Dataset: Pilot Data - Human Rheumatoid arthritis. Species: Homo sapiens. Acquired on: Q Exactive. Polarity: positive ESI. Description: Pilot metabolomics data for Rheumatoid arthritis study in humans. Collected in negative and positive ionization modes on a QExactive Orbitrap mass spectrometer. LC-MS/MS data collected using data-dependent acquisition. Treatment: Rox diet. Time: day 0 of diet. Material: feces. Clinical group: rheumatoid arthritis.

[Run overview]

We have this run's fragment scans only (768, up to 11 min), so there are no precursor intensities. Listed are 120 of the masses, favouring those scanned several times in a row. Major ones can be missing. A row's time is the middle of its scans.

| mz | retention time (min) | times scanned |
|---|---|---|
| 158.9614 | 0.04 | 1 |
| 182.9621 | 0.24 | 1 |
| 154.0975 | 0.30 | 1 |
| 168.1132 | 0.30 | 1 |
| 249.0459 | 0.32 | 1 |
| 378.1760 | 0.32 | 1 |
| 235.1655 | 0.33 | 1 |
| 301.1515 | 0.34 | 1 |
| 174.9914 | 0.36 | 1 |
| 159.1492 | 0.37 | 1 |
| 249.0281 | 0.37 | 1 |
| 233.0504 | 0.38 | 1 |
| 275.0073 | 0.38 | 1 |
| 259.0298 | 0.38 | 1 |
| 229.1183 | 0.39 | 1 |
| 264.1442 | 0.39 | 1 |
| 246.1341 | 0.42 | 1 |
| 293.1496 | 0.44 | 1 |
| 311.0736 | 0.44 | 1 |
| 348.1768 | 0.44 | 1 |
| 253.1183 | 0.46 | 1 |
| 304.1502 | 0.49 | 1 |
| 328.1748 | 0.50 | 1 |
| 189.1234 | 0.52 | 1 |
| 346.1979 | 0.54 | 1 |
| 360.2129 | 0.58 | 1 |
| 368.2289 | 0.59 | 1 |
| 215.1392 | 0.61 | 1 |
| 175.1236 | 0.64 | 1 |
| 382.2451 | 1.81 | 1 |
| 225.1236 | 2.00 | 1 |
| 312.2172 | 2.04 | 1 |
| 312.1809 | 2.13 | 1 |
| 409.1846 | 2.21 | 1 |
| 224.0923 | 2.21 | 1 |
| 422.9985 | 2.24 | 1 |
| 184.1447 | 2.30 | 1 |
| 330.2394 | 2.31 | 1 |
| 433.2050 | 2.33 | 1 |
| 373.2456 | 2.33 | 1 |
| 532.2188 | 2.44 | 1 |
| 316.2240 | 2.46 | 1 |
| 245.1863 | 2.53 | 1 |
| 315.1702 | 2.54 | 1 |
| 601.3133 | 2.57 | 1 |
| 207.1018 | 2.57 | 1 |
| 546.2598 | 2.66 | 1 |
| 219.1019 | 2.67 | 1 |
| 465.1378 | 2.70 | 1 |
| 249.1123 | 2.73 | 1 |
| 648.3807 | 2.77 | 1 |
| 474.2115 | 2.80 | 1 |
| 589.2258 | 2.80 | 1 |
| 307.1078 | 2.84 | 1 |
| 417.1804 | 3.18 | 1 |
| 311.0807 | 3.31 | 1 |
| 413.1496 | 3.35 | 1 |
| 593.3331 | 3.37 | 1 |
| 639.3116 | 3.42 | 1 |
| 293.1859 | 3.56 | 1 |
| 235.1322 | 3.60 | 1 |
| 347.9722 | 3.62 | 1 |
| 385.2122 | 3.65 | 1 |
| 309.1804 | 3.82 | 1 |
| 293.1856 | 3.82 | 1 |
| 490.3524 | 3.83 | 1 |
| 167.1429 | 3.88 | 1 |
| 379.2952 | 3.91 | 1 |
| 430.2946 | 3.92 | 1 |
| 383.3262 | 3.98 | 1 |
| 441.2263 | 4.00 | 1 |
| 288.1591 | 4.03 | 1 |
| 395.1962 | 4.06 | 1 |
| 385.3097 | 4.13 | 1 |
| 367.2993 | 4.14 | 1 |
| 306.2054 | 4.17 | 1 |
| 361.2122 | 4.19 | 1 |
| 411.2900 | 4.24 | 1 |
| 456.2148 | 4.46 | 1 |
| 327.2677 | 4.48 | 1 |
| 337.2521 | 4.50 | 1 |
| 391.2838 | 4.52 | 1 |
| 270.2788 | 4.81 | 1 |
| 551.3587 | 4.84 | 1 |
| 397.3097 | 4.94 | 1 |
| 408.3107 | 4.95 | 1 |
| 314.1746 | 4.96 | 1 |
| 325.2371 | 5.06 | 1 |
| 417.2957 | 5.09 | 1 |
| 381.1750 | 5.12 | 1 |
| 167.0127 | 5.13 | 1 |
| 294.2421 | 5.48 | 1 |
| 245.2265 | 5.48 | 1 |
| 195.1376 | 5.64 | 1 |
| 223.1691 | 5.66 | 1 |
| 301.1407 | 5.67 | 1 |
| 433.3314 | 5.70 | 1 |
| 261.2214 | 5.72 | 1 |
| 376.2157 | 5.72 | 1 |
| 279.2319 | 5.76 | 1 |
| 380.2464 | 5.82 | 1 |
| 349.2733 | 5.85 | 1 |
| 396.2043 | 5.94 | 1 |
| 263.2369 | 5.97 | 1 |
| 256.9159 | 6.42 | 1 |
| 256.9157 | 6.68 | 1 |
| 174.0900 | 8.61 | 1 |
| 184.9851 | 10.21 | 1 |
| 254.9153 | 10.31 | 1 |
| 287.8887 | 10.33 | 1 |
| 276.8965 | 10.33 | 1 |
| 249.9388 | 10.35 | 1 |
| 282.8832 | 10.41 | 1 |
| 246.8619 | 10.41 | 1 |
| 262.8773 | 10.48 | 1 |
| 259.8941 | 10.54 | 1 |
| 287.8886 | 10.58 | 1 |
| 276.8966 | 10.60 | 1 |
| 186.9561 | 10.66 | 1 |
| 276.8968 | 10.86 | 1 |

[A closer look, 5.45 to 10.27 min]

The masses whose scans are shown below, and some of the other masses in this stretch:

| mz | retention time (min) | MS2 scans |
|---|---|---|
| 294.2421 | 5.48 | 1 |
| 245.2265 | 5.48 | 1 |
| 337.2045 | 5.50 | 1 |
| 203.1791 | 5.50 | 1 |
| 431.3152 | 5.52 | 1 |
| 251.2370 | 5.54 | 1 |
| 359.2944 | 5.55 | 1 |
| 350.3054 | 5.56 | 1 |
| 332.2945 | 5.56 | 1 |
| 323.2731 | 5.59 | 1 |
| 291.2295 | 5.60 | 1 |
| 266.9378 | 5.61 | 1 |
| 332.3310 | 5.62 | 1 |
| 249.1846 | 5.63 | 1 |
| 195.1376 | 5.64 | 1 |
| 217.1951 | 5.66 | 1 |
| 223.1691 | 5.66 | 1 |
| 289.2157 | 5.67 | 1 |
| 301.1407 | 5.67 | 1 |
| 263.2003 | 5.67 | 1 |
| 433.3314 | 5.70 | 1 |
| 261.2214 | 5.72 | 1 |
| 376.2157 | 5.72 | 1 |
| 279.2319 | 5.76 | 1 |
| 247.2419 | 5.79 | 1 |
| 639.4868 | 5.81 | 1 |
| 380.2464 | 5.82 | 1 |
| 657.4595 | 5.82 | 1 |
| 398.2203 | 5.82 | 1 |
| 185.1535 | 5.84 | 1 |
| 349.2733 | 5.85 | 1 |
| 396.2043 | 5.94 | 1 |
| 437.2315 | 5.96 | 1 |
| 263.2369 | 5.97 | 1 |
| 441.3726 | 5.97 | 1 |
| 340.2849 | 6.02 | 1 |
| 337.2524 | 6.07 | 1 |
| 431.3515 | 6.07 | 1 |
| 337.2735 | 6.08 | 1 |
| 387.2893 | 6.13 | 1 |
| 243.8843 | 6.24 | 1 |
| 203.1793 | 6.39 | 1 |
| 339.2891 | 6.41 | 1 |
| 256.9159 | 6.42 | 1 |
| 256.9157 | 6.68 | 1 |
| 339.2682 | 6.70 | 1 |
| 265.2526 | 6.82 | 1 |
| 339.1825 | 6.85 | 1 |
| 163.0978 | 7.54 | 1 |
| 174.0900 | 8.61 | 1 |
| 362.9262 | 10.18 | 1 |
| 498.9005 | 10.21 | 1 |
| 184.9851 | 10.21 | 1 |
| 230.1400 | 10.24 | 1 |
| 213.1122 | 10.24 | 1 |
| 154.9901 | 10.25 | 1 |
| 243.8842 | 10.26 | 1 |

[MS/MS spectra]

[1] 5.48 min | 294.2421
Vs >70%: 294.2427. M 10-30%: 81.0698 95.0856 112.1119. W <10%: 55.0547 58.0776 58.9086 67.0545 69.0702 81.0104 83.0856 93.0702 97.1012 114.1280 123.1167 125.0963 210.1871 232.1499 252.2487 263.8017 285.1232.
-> Tentative composition C18H32NO2+. Estimated probability 0.85.
Assigned peaks:
  m/z 55.0547 C4H7+
  m/z 67.0545 C5H7+
  m/z 69.0702 C5H9+
  m/z 81.0698 C6H9+
  m/z 83.0856 C6H11+
  m/z 93.0702 C7H9+
  m/z 95.0856 C7H11+
  m/z 97.1012 C7H13+
  m/z 112.1119 C7H14N+
  m/z 114.1280 C7H16N+
  m/z 123.1167 C9H15+
  m/z 125.0963 C8H13O+
  m/z 294.2427 C18H32NO2+ (precursor)

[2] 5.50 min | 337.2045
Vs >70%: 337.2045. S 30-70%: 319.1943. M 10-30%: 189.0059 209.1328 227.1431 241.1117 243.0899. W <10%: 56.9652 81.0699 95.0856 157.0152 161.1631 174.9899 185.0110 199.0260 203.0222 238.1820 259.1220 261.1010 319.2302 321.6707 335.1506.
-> Losses from the precursor: H2O to 319.1943. Fragments with one fitting formula: 95.0856 C7H11+, 81.0699 C6H9+. No formula scored well. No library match.

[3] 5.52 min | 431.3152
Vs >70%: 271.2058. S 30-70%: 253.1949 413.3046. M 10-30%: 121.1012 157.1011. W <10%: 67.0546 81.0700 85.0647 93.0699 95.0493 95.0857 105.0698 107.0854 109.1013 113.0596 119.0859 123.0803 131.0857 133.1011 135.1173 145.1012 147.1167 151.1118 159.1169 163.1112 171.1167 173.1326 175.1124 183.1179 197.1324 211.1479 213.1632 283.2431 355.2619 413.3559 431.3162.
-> Composition C27H43O4+; not identified further. Estimated probability 1.00.
Assigned peaks:
  m/z 85.0647 C5H9O+
  m/z 107.0854 C8H11+
  m/z 109.1013 C8H13+
  m/z 113.0596 C6H9O2+
  m/z 121.1012 C9H13+
  m/z 133.1011 C10H13+
  m/z 145.1012 C11H13+
  m/z 147.1167 C11H15+
  m/z 157.1011 C12H13+
  m/z 159.1169 C12H15+
  m/z 171.1167 C13H15+
  m/z 175.1124 C12H15O+
  m/z 253.1949 C19H25+
  m/z 271.2058 C19H27O+
  m/z 413.3046 C27H41O3+ (loss of H2O)
  m/z 431.3162 C27H43O4+ (precursor)

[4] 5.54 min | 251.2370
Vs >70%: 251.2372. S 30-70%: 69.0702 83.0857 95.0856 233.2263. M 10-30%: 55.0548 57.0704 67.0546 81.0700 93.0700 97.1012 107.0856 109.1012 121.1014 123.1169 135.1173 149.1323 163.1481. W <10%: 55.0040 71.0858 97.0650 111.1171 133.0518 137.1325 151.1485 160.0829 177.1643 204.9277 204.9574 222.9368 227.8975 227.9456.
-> Composition C17H31O+; not identified further. Estimated probability 1.00.
Assigned peaks:
  m/z 55.0548 C4H7+
  m/z 57.0704 C4H9+
  m/z 67.0546 C5H7+
  m/z 69.0702 C5H9+
  m/z 71.0858 C5H11+
  m/z 81.0700 C6H9+
  m/z 83.0857 C6H11+
  m/z 93.0700 C7H9+
  m/z 95.0856 C7H11+
  m/z 97.0650 C6H9O+
  m/z 97.1012 C7H13+
  m/z 107.0856 C8H11+
  m/z 109.1012 C8H13+
  m/z 111.1171 C8H15+
  m/z 121.1014 C9H13+
  m/z 123.1169 C9H15+
  m/z 135.1173 C10H15+
  m/z 137.1325 C10H17+
  m/z 149.1323 C11H17+
  m/z 151.1485 C11H19+
  m/z 163.1481 C12H19+ (loss of C5H12O)
  m/z 177.1643 C13H21+ (loss of C4H10O)
  m/z 233.2263 C17H29+ (loss of H2O)
  m/z 251.2372 C17H31O+ (precursor)

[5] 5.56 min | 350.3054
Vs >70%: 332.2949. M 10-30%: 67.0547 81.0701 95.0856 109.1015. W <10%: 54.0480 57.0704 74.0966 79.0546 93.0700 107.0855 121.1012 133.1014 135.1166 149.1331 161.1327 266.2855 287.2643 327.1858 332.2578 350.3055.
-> Composition C22H40NO2+; not identified further. Estimated probability 1.00.
Assigned peaks:
  m/z 57.0704 C4H9+
  m/z 67.0547 C5H7+
  m/z 74.0966 C4H12N+
  m/z 79.0546 C6H7+
  m/z 81.0701 C6H9+
  m/z 93.0700 C7H9+
  m/z 95.0856 C7H11+
  m/z 107.0855 C8H11+
  m/z 109.1015 C8H13+
  m/z 121.1012 C9H13+
  m/z 133.1014 C10H13+
  m/z 135.1166 C10H15+
  m/z 149.1331 C11H17+
  m/z 161.1327 C12H17+
  m/z 332.2949 C22H38NO+ (loss of H2O)
  m/z 350.3055 C22H40NO2+ (precursor)

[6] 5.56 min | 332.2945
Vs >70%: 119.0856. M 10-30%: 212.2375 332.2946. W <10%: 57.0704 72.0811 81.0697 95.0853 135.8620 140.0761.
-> Composition C22H38NO+; not identified further. Estimated probability 0.97.
Assigned peaks:
  m/z 57.0704 C4H9+
  m/z 72.0811 C4H10N+
  m/z 81.0697 C6H9+
  m/z 95.0853 C7H11+
  m/z 119.0856 C9H11+
  m/z 212.2375 C14H30N+
  m/z 332.2946 C22H38NO+ (precursor)

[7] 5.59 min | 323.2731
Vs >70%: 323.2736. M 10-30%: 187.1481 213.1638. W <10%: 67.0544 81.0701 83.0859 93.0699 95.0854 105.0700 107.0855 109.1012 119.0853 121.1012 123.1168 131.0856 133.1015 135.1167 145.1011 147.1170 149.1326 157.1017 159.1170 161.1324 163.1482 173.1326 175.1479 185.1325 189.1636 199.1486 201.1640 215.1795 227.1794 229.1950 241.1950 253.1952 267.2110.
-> Composition C24H35+; not identified further. Estimated probability 0.94.
Assigned peaks:
  m/z 67.0544 C5H7+
  m/z 81.0701 C6H9+
  m/z 83.0859 C6H11+
  m/z 93.0699 C7H9+
  m/z 95.0854 C7H11+
  m/z 105.0700 C8H9+
  m/z 107.0855 C8H11+
  m/z 109.1012 C8H13+
  m/z 119.0853 C9H11+
  m/z 121.1012 C9H13+
  m/z 123.1168 C9H15+
  m/z 131.0856 C10H11+
  m/z 133.1015 C10H13+
  m/z 135.1167 C10H15+
  m/z 145.1011 C11H13+
  m/z 147.1170 C11H15+
  m/z 149.1326 C11H17+
  m/z 157.1017 C12H13+
  m/z 159.1170 C12H15+
  m/z 161.1324 C12H17+
  m/z 163.1482 C12H19+
  m/z 173.1326 C13H17+
  m/z 175.1479 C13H19+
  m/z 185.1325 C14H17+
  m/z 187.1481 C14H19+
  m/z 189.1636 C14H21+
  m/z 199.1486 C15H19+
  m/z 201.1640 C15H21+
  m/z 213.1638 C16H21+
  m/z 215.1795 C16H23+
  m/z 227.1794 C17H23+ (loss of C7H12)
  m/z 229.1950 C17H25+ (loss of C7H10)
  m/z 241.1950 C18H25+ (loss of C6H10)
  m/z 253.1952 C19H25+ (loss of C5H10)
  m/z 267.2110 C20H27+ (loss of C4H8)
  m/z 323.2736 C24H35+ (precursor)

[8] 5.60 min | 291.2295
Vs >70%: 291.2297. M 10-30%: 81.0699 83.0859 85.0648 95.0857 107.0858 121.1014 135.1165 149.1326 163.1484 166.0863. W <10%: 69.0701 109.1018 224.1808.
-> Composition C17H32NaO2+; not identified further. This ion alone may not settle the call. Estimated probability 0.95.
Assigned peaks:
  m/z 69.0701 C5H9+
  m/z 81.0699 C6H9+
  m/z 83.0859 C6H11+
  m/z 85.0648 C5H9O+
  m/z 95.0857 C7H11+
  m/z 107.0858 C8H11+
  m/z 109.1018 C8H13+
  m/z 121.1014 C9H13+
  m/z 135.1165 C10H15+
  m/z 149.1326 C11H17+
  m/z 163.1484 C12H19+
  m/z 291.2297 C17H32NaO2+ (precursor)

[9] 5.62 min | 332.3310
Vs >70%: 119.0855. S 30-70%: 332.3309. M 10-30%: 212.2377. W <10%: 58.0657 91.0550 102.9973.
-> Composition C23H42N+; not identified further. Estimated probability 1.00. Likely class: Benzene and substituted derivatives.
Assigned peaks:
  m/z 58.0657 C3H8N+
  m/z 91.0550 C7H7+
  m/z 119.0855 C9H11+
  m/z 212.2377 C14H30N+
  m/z 332.3309 C23H42N+ (precursor)

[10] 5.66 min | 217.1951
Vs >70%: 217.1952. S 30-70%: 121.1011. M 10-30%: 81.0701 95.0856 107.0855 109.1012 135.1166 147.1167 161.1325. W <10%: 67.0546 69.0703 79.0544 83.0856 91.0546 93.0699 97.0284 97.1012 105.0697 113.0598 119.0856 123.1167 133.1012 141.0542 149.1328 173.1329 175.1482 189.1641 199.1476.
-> Composition C16H25+; not identified further. Estimated probability 1.00.
Assigned peaks:
  m/z 67.0546 C5H7+
  m/z 69.0703 C5H9+
  m/z 79.0544 C6H7+
  m/z 81.0701 C6H9+
  m/z 83.0856 C6H11+
  m/z 91.0546 C7H7+
  m/z 93.0699 C7H9+
  m/z 95.0856 C7H11+
  m/z 97.1012 C7H13+
  m/z 105.0697 C8H9+
  m/z 107.0855 C8H11+
  m/z 109.1012 C8H13+
  m/z 119.0856 C9H11+ (loss of C7H14)
  m/z 121.1011 C9H13+ (loss of C7H12)
  m/z 123.1167 C9H15+ (loss of C7H10)
  m/z 133.1012 C10H13+ (loss of C6H12)
  m/z 135.1166 C10H15+ (loss of C6H10)
  m/z 147.1167 C11H15+ (loss of C5H10)
  m/z 149.1328 C11H17+ (loss of C5H8)
  m/z 161.1325 C12H17+ (loss of C4H8)
  m/z 173.1329 C13H17+ (loss of C3H8)
  m/z 175.1482 C13H19+ (loss of C3H6)
  m/z 189.1641 C14H21+ (loss of C2H4)
  m/z 217.1952 C16H25+ (precursor)

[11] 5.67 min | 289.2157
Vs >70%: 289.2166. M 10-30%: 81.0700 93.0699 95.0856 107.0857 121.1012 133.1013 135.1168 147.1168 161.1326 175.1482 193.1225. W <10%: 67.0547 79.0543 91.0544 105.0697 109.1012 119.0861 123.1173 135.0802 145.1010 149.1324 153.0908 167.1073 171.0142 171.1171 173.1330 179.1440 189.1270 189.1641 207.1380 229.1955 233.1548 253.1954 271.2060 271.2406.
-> Composition C19H29O2+; not identified further. Estimated probability 1.00.
Assigned peaks:
  m/z 67.0547 C5H7+
  m/z 79.0543 C6H7+
  m/z 81.0700 C6H9+
  m/z 91.0544 C7H7+
  m/z 93.0699 C7H9+
  m/z 95.0856 C7H11+
  m/z 105.0697 C8H9+
  m/z 107.0857 C8H11+
  m/z 109.1012 C8H13+
  m/z 119.0861 C9H11+
  m/z 121.1012 C9H13+
  m/z 123.1173 C9H15+
  m/z 133.1013 C10H13+
  m/z 135.0802 C9H11O+
  m/z 135.1168 C10H15+
  m/z 145.1010 C11H13+
  m/z 147.1168 C11H15+
  m/z 149.1324 C11H17+
  m/z 153.0908 C9H13O2+
  m/z 161.1326 C12H17+
  m/z 167.1073 C10H15O2+
  m/z 171.1171 C13H15+
  m/z 173.1330 C13H17+
  m/z 175.1482 C13H19+
  m/z 179.1440 C12H19O+
  m/z 189.1270 C13H17O+
  m/z 189.1641 C14H21+
  m/z 193.1225 C12H17O2+ (loss of C7H12)
  m/z 207.1380 C13H19O2+ (loss of C6H10)
  m/z 229.1955 C17H25+ (loss of C2H4O2)
  m/z 253.1954 C19H25+ (loss of 2 H2O)
  m/z 271.2060 C19H27O+ (loss of H2O)
  m/z 289.2166 C19H29O2+ (precursor)

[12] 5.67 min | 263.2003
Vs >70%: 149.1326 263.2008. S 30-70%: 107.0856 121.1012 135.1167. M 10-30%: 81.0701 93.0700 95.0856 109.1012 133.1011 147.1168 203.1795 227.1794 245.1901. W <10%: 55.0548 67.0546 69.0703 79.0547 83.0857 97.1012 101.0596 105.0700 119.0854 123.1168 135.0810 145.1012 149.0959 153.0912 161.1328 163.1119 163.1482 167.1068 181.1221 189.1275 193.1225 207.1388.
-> Composition C17H27O2+; not identified further. Estimated probability 1.00.
Assigned peaks:
  m/z 55.0548 C4H7+
  m/z 67.0546 C5H7+
  m/z 69.0703 C5H9+
  m/z 79.0547 C6H7+
  m/z 81.0701 C6H9+
  m/z 83.0857 C6H11+
  m/z 93.0700 C7H9+
  m/z 95.0856 C7H11+
  m/z 97.1012 C7H13+
  m/z 101.0596 C5H9O2+
  m/z 105.0700 C8H9+
  m/z 107.0856 C8H11+
  m/z 109.1012 C8H13+
  m/z 119.0854 C9H11+
  m/z 121.1012 C9H13+
  m/z 123.1168 C9H15+
  m/z 133.1011 C10H13+
  m/z 135.0810 C9H11O+
  m/z 135.1167 C10H15+
  m/z 145.1012 C11H13+
  m/z 147.1168 C11H15+
  m/z 149.0959 C10H13O+
  m/z 149.1326 C11H17+
  m/z 153.0912 C9H13O2+
  m/z 161.1328 C12H17+
  m/z 163.1119 C11H15O+
  m/z 163.1482 C12H19+
  m/z 167.1068 C10H15O2+ (loss of C7H12)
  m/z 181.1221 C11H17O2+ (loss of C6H10)
  m/z 189.1275 C13H17O+ (loss of C4H10O)
  m/z 193.1225 C12H17O2+ (loss of C5H10)
  m/z 203.1795 C15H23+ (loss of C2H4O2)
  m/z 207.1388 C13H19O2+ (loss of C4H8)
  m/z 227.1794 C17H23+ (loss of 2 H2O)
  m/z 245.1901 C17H25O+ (loss of H2O)
  m/z 263.2008 C17H27O2+ (precursor)

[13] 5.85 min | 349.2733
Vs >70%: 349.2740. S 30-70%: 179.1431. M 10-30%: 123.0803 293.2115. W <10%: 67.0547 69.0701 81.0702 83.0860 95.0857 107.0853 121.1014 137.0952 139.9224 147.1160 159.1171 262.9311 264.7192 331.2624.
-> Composition C22H37O3+; not identified further. Estimated probability 0.99.
Assigned peaks:
  m/z 67.0547 C5H7+
  m/z 69.0701 C5H9+
  m/z 81.0702 C6H9+
  m/z 83.0860 C6H11+
  m/z 95.0857 C7H11+
  m/z 107.0853 C8H11+
  m/z 121.1014 C9H13+
  m/z 123.0803 C8H11O+
  m/z 137.0952 C9H13O+
  m/z 147.1160 C11H15+
  m/z 159.1171 C12H15+
  m/z 179.1431 C12H19O+
  m/z 293.2115 C18H29O3+ (loss of C4H8)
  m/z 331.2624 C22H35O2+ (loss of H2O)
  m/z 349.2740 C22H37O3+ (precursor)

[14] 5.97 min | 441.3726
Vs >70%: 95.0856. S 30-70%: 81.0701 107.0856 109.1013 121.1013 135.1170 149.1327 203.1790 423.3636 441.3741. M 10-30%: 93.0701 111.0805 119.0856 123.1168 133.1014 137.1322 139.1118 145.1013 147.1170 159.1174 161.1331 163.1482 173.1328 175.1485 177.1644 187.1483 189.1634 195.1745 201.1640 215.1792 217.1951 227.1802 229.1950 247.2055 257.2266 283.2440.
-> Composition C30H49O2+; not identified further. Estimated probability 1.00. Likely class: Prenol lipids.
Assigned peaks:
  m/z 81.0701 C6H9+
  m/z 93.0701 C7H9+
  m/z 95.0856 C7H11+
  m/z 107.0856 C8H11+
  m/z 109.1013 C8H13+
  m/z 111.0805 C7H11O+
  m/z 119.0856 C9H11+
  m/z 121.1013 C9H13+
  m/z 123.1168 C9H15+
  m/z 133.1014 C10H13+
  m/z 135.1170 C10H15+
  m/z 137.1322 C10H17+
  m/z 139.1118 C9H15O+
  m/z 145.1013 C11H13+
  m/z 147.1170 C11H15+
  m/z 149.1327 C11H17+
  m/z 159.1174 C12H15+
  m/z 161.1331 C12H17+
  m/z 163.1482 C12H19+
  m/z 173.1328 C13H17+
  m/z 175.1485 C13H19+
  m/z 177.1644 C13H21+
  m/z 187.1483 C14H19+
  m/z 189.1634 C14H21+
  m/z 195.1745 C13H23O+
  m/z 201.1640 C15H21+
  m/z 203.1790 C15H23+
  m/z 215.1792 C16H23+
  m/z 217.1951 C16H25+
  m/z 227.1802 C17H23+
  m/z 229.1950 C17H25+
  m/z 247.2055 C17H27O+
  m/z 257.2266 C19H29+
  m/z 423.3636 C30H47O+ (loss of H2O)
  m/z 441.3741 C30H49O2+ (precursor)

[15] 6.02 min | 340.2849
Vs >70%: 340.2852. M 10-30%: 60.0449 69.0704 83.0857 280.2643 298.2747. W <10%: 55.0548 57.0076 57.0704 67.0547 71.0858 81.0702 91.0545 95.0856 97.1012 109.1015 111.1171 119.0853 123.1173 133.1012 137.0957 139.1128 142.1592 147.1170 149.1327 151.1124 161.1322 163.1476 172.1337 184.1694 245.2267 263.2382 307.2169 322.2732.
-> C20H38NO3+; most likely C20H37NO3 as [M+H]+. No structure assigned. Estimated probability 0.80.
Assigned peaks:
  m/z 55.0548 C4H7+
  m/z 57.0704 C4H9+
  m/z 60.0449 C2H6NO+
  m/z 67.0547 C5H7+
  m/z 69.0704 C5H9+
  m/z 71.0858 C5H11+
  m/z 81.0702 C6H9+
  m/z 83.0857 C6H11+
  m/z 91.0545 C7H7+
  m/z 95.0856 C7H11+
  m/z 97.1012 C7H13+
  m/z 109.1015 C8H13+
  m/z 111.1171 C8H15+
  m/z 119.0853 C9H11+
  m/z 123.1173 C9H15+
  m/z 133.1012 C10H13+
  m/z 137.0957 C9H13O+
  m/z 142.1592 C9H20N+
  m/z 147.1170 C11H15+
  m/z 149.1327 C11H17+
  m/z 151.1124 C10H15O+
  m/z 161.1322 C12H17+
  m/z 163.1476 C12H19+
  m/z 172.1337 C9H18NO2+
  m/z 184.1694 C11H22NO+
  m/z 245.2267 C18H29+
  m/z 280.2643 C18H34NO+ (loss of C2H4O2)
  m/z 298.2747 C18H36NO2+ (loss of C2H2O)
  m/z 322.2732 C20H36NO2+ (loss of H2O)
  m/z 340.2852 C20H38NO3+ (precursor)

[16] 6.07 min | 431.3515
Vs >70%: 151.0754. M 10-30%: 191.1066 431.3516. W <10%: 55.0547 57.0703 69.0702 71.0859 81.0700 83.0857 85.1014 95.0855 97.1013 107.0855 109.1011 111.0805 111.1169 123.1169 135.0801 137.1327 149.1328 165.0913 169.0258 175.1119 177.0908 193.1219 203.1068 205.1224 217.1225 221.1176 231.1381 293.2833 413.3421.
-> Composition C28H47O3+; not identified further. Estimated probability 1.00. Likely class: Prenol lipids.
Assigned peaks:
  m/z 69.0702 C5H9+
  m/z 83.0857 C6H11+
  m/z 97.1013 C7H13+
  m/z 151.0754 C9H11O2+
  m/z 177.0908 C11H13O2+
  m/z 191.1066 C12H15O2+
  m/z 203.1068 C13H15O2+
  m/z 205.1224 C13H17O2+
  m/z 217.1225 C14H17O2+
  m/z 221.1176 C13H17O3+
  m/z 231.1381 C15H19O2+
  m/z 431.3516 C28H47O3+ (precursor)

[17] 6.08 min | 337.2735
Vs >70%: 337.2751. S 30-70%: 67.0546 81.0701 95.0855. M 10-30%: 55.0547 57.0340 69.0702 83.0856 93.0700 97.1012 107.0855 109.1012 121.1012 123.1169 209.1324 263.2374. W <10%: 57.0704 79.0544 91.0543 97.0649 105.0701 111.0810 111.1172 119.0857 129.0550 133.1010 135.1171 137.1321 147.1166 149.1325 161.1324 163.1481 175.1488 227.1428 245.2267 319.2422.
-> Composition C21H37O3+; not identified further. May be an in-source fragment. Estimated probability 1.00.
Assigned peaks:
  m/z 55.0547 C4H7+
  m/z 57.0340 C3H5O+
  m/z 57.0704 C4H9+
  m/z 67.0546 C5H7+
  m/z 69.0702 C5H9+
  m/z 79.0544 C6H7+
  m/z 81.0701 C6H9+
  m/z 83.0856 C6H11+
  m/z 91.0543 C7H7+
  m/z 93.0700 C7H9+
  m/z 95.0855 C7H11+
  m/z 97.0649 C6H9O+
  m/z 97.1012 C7H13+
  m/z 105.0701 C8H9+
  m/z 107.0855 C8H11+
  m/z 109.1012 C8H13+
  m/z 111.0810 C7H11O+
  m/z 111.1172 C8H15+
  m/z 119.0857 C9H11+
  m/z 121.1012 C9H13+
  m/z 123.1169 C9H15+
  m/z 129.0550 C6H9O3+
  m/z 133.1010 C10H13+
  m/z 135.1171 C10H15+
  m/z 137.1321 C10H17+
  m/z 147.1166 C11H15+
  m/z 149.1325 C11H17+
  m/z 161.1324 C12H17+
  m/z 163.1481 C12H19+
  m/z 175.1488 C13H19+
  m/z 245.2267 C18H29+ (loss of C3H8O3)
  m/z 263.2374 C18H31O+ (loss of C3H6O2)
  m/z 337.2751 C21H37O3+ (precursor)

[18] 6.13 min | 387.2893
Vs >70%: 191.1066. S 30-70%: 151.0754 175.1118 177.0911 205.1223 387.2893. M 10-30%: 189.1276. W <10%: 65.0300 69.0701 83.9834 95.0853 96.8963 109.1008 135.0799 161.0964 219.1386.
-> Tentative composition C25H39O3+. Estimated probability 0.89.
Assigned peaks:
  m/z 69.0701 C5H9+
  m/z 95.0853 C7H11+
  m/z 109.1008 C8H13+
  m/z 135.0799 C9H11O+
  m/z 151.0754 C9H11O2+
  m/z 161.0964 C11H13O+
  m/z 175.1118 C12H15O+
  m/z 177.0911 C11H13O2+
  m/z 189.1276 C13H17O+
  m/z 191.1066 C12H15O2+
  m/z 205.1223 C13H17O2+
  m/z 219.1386 C14H19O2+
  m/z 387.2893 C25H39O3+ (precursor)

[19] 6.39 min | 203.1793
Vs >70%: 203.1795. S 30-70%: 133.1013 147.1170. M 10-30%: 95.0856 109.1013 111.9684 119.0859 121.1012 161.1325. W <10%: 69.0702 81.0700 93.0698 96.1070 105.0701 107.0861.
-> Composition C15H23+; not identified further. Estimated probability 1.00.
Assigned peaks:
  m/z 69.0702 C5H9+
  m/z 81.0700 C6H9+
  m/z 93.0698 C7H9+
  m/z 95.0856 C7H11+
  m/z 105.0701 C8H9+ (loss of C7H14)
  m/z 107.0861 C8H11+ (loss of C7H12)
  m/z 109.1013 C8H13+ (loss of C7H10)
  m/z 119.0859 C9H11+ (loss of C6H12)
  m/z 121.1012 C9H13+ (loss of C6H10)
  m/z 133.1013 C10H13+ (loss of C5H10)
  m/z 147.1170 C11H15+ (loss of C4H8)
  m/z 161.1325 C12H17+ (loss of C3H6)
  m/z 203.1795 C15H23+ (precursor)

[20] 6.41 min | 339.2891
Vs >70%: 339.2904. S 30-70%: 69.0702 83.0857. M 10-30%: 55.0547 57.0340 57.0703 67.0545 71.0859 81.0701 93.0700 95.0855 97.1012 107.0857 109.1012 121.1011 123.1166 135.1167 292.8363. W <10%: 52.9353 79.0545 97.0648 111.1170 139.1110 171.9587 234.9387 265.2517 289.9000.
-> C21H39O3+; most likely C21H40O4 as [M+H-H2O]+. No structure assigned. Estimated probability 0.96. Likely class: Glycerolipids.
Assigned peaks:
  m/z 55.0547 C4H7+
  m/z 57.0340 C3H5O+
  m/z 57.0703 C4H9+
  m/z 67.0545 C5H7+
  m/z 69.0702 C5H9+
  m/z 71.0859 C5H11+
  m/z 79.0545 C6H7+
  m/z 81.0701 C6H9+
  m/z 83.0857 C6H11+
  m/z 93.0700 C7H9+
  m/z 95.0855 C7H11+
  m/z 97.0648 C6H9O+
  m/z 97.1012 C7H13+
  m/z 107.0857 C8H11+
  m/z 109.1012 C8H13+
  m/z 111.1170 C8H15+
  m/z 121.1011 C9H13+
  m/z 123.1166 C9H15+
  m/z 135.1167 C10H15+
  m/z 139.1110 C9H15O+
  m/z 265.2517 C18H33O+ (loss of C3H6O2)
  m/z 339.2904 C21H39O3+ (precursor)

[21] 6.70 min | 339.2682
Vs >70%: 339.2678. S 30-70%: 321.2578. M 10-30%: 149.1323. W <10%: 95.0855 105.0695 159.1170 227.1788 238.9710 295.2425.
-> Tentative composition C24H35O+. Estimated probability 0.88.
Assigned peaks:
  m/z 95.0855 C7H11+
  m/z 105.0695 C8H9+
  m/z 149.1323 C11H17+
  m/z 159.1170 C12H15+
  m/z 227.1788 C17H23+
  m/z 295.2425 C22H31+ (loss of C2H4O)
  m/z 321.2578 C24H33+ (loss of H2O)
  m/z 339.2678 C24H35O+ (precursor)

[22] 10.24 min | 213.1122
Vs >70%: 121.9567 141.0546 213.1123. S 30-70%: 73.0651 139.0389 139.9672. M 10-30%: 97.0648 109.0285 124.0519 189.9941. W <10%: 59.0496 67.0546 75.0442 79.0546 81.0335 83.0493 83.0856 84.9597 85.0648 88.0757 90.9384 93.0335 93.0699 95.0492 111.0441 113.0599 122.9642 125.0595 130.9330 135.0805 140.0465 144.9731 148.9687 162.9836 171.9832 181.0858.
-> Tentative composition C11H17O4+. Estimated probability 0.70.
Assigned peaks:
  m/z 73.0651 C4H9O+
  m/z 81.0335 C5H5O+
  m/z 95.0492 C6H7O+
  m/z 97.0648 C6H9O+
  m/z 109.0285 C6H5O2+
  m/z 124.0519 C7H8O2+•
  m/z 125.0595 C7H9O2+ (loss of C4H8O2)
  m/z 139.0389 C7H7O3+ (loss of C4H10O)
  m/z 141.0546 C7H9O3+ (loss of C4H8O)
  m/z 213.1123 C11H17O4+ (precursor)

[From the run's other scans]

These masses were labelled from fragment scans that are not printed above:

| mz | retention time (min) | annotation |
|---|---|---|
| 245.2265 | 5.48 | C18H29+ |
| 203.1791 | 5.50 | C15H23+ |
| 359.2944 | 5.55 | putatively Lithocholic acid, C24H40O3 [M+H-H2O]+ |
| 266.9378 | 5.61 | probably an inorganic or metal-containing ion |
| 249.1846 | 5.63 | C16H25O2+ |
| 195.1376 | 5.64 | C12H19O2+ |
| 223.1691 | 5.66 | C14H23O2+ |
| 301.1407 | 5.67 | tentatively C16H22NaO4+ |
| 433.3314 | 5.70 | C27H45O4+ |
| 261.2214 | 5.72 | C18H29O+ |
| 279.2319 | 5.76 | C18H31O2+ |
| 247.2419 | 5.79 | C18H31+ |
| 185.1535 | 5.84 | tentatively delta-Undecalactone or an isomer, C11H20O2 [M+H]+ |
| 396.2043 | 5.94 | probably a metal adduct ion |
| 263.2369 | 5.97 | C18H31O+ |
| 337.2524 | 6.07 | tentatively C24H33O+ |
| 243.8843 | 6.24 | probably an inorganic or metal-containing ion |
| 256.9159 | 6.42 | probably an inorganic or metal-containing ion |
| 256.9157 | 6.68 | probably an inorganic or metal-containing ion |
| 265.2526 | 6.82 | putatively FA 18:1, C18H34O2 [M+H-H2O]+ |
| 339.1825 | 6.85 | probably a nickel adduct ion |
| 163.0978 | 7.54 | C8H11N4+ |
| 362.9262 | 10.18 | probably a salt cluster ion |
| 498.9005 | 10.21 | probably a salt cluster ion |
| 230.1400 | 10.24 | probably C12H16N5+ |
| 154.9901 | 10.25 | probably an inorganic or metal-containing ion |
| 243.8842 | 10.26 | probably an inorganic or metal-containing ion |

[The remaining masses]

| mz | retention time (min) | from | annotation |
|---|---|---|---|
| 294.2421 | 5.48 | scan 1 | tentatively C18H32NO2+ |
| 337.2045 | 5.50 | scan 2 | unknown |
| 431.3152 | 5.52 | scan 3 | C27H43O4+ |
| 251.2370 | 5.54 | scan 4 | C17H31O+ |
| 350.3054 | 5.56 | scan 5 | C22H40NO2+ |
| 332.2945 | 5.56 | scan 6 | C22H38NO+ |
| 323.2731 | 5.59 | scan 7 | C24H35+ |
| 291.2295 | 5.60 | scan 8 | probably C17H32NaO2+ |
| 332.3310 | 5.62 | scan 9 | C23H42N+ |
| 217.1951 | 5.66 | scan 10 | C16H25+ |
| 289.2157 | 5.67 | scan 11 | C19H29O2+ |
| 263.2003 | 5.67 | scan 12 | C17H27O2+ |
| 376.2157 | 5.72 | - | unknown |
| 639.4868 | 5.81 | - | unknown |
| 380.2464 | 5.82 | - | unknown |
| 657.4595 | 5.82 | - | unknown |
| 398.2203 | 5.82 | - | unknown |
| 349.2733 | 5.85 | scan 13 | C22H37O3+ |
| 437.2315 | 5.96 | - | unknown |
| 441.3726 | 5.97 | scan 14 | C30H49O2+ |
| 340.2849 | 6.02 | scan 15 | probably C20H37NO3 [M+H]+ |
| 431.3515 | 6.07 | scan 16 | C28H47O3+ |
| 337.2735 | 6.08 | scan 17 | C21H37O3+ |
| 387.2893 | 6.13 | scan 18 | tentatively C25H39O3+ |
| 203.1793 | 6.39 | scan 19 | C15H23+ |
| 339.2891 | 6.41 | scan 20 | probably C21H40O4 [M+H-H2O]+ |
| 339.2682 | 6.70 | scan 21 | tentatively C24H35O+ |
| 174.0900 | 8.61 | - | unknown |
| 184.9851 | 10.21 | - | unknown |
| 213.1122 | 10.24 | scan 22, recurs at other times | tentatively C11H17O4+ (perhaps background, or a peak's tail) |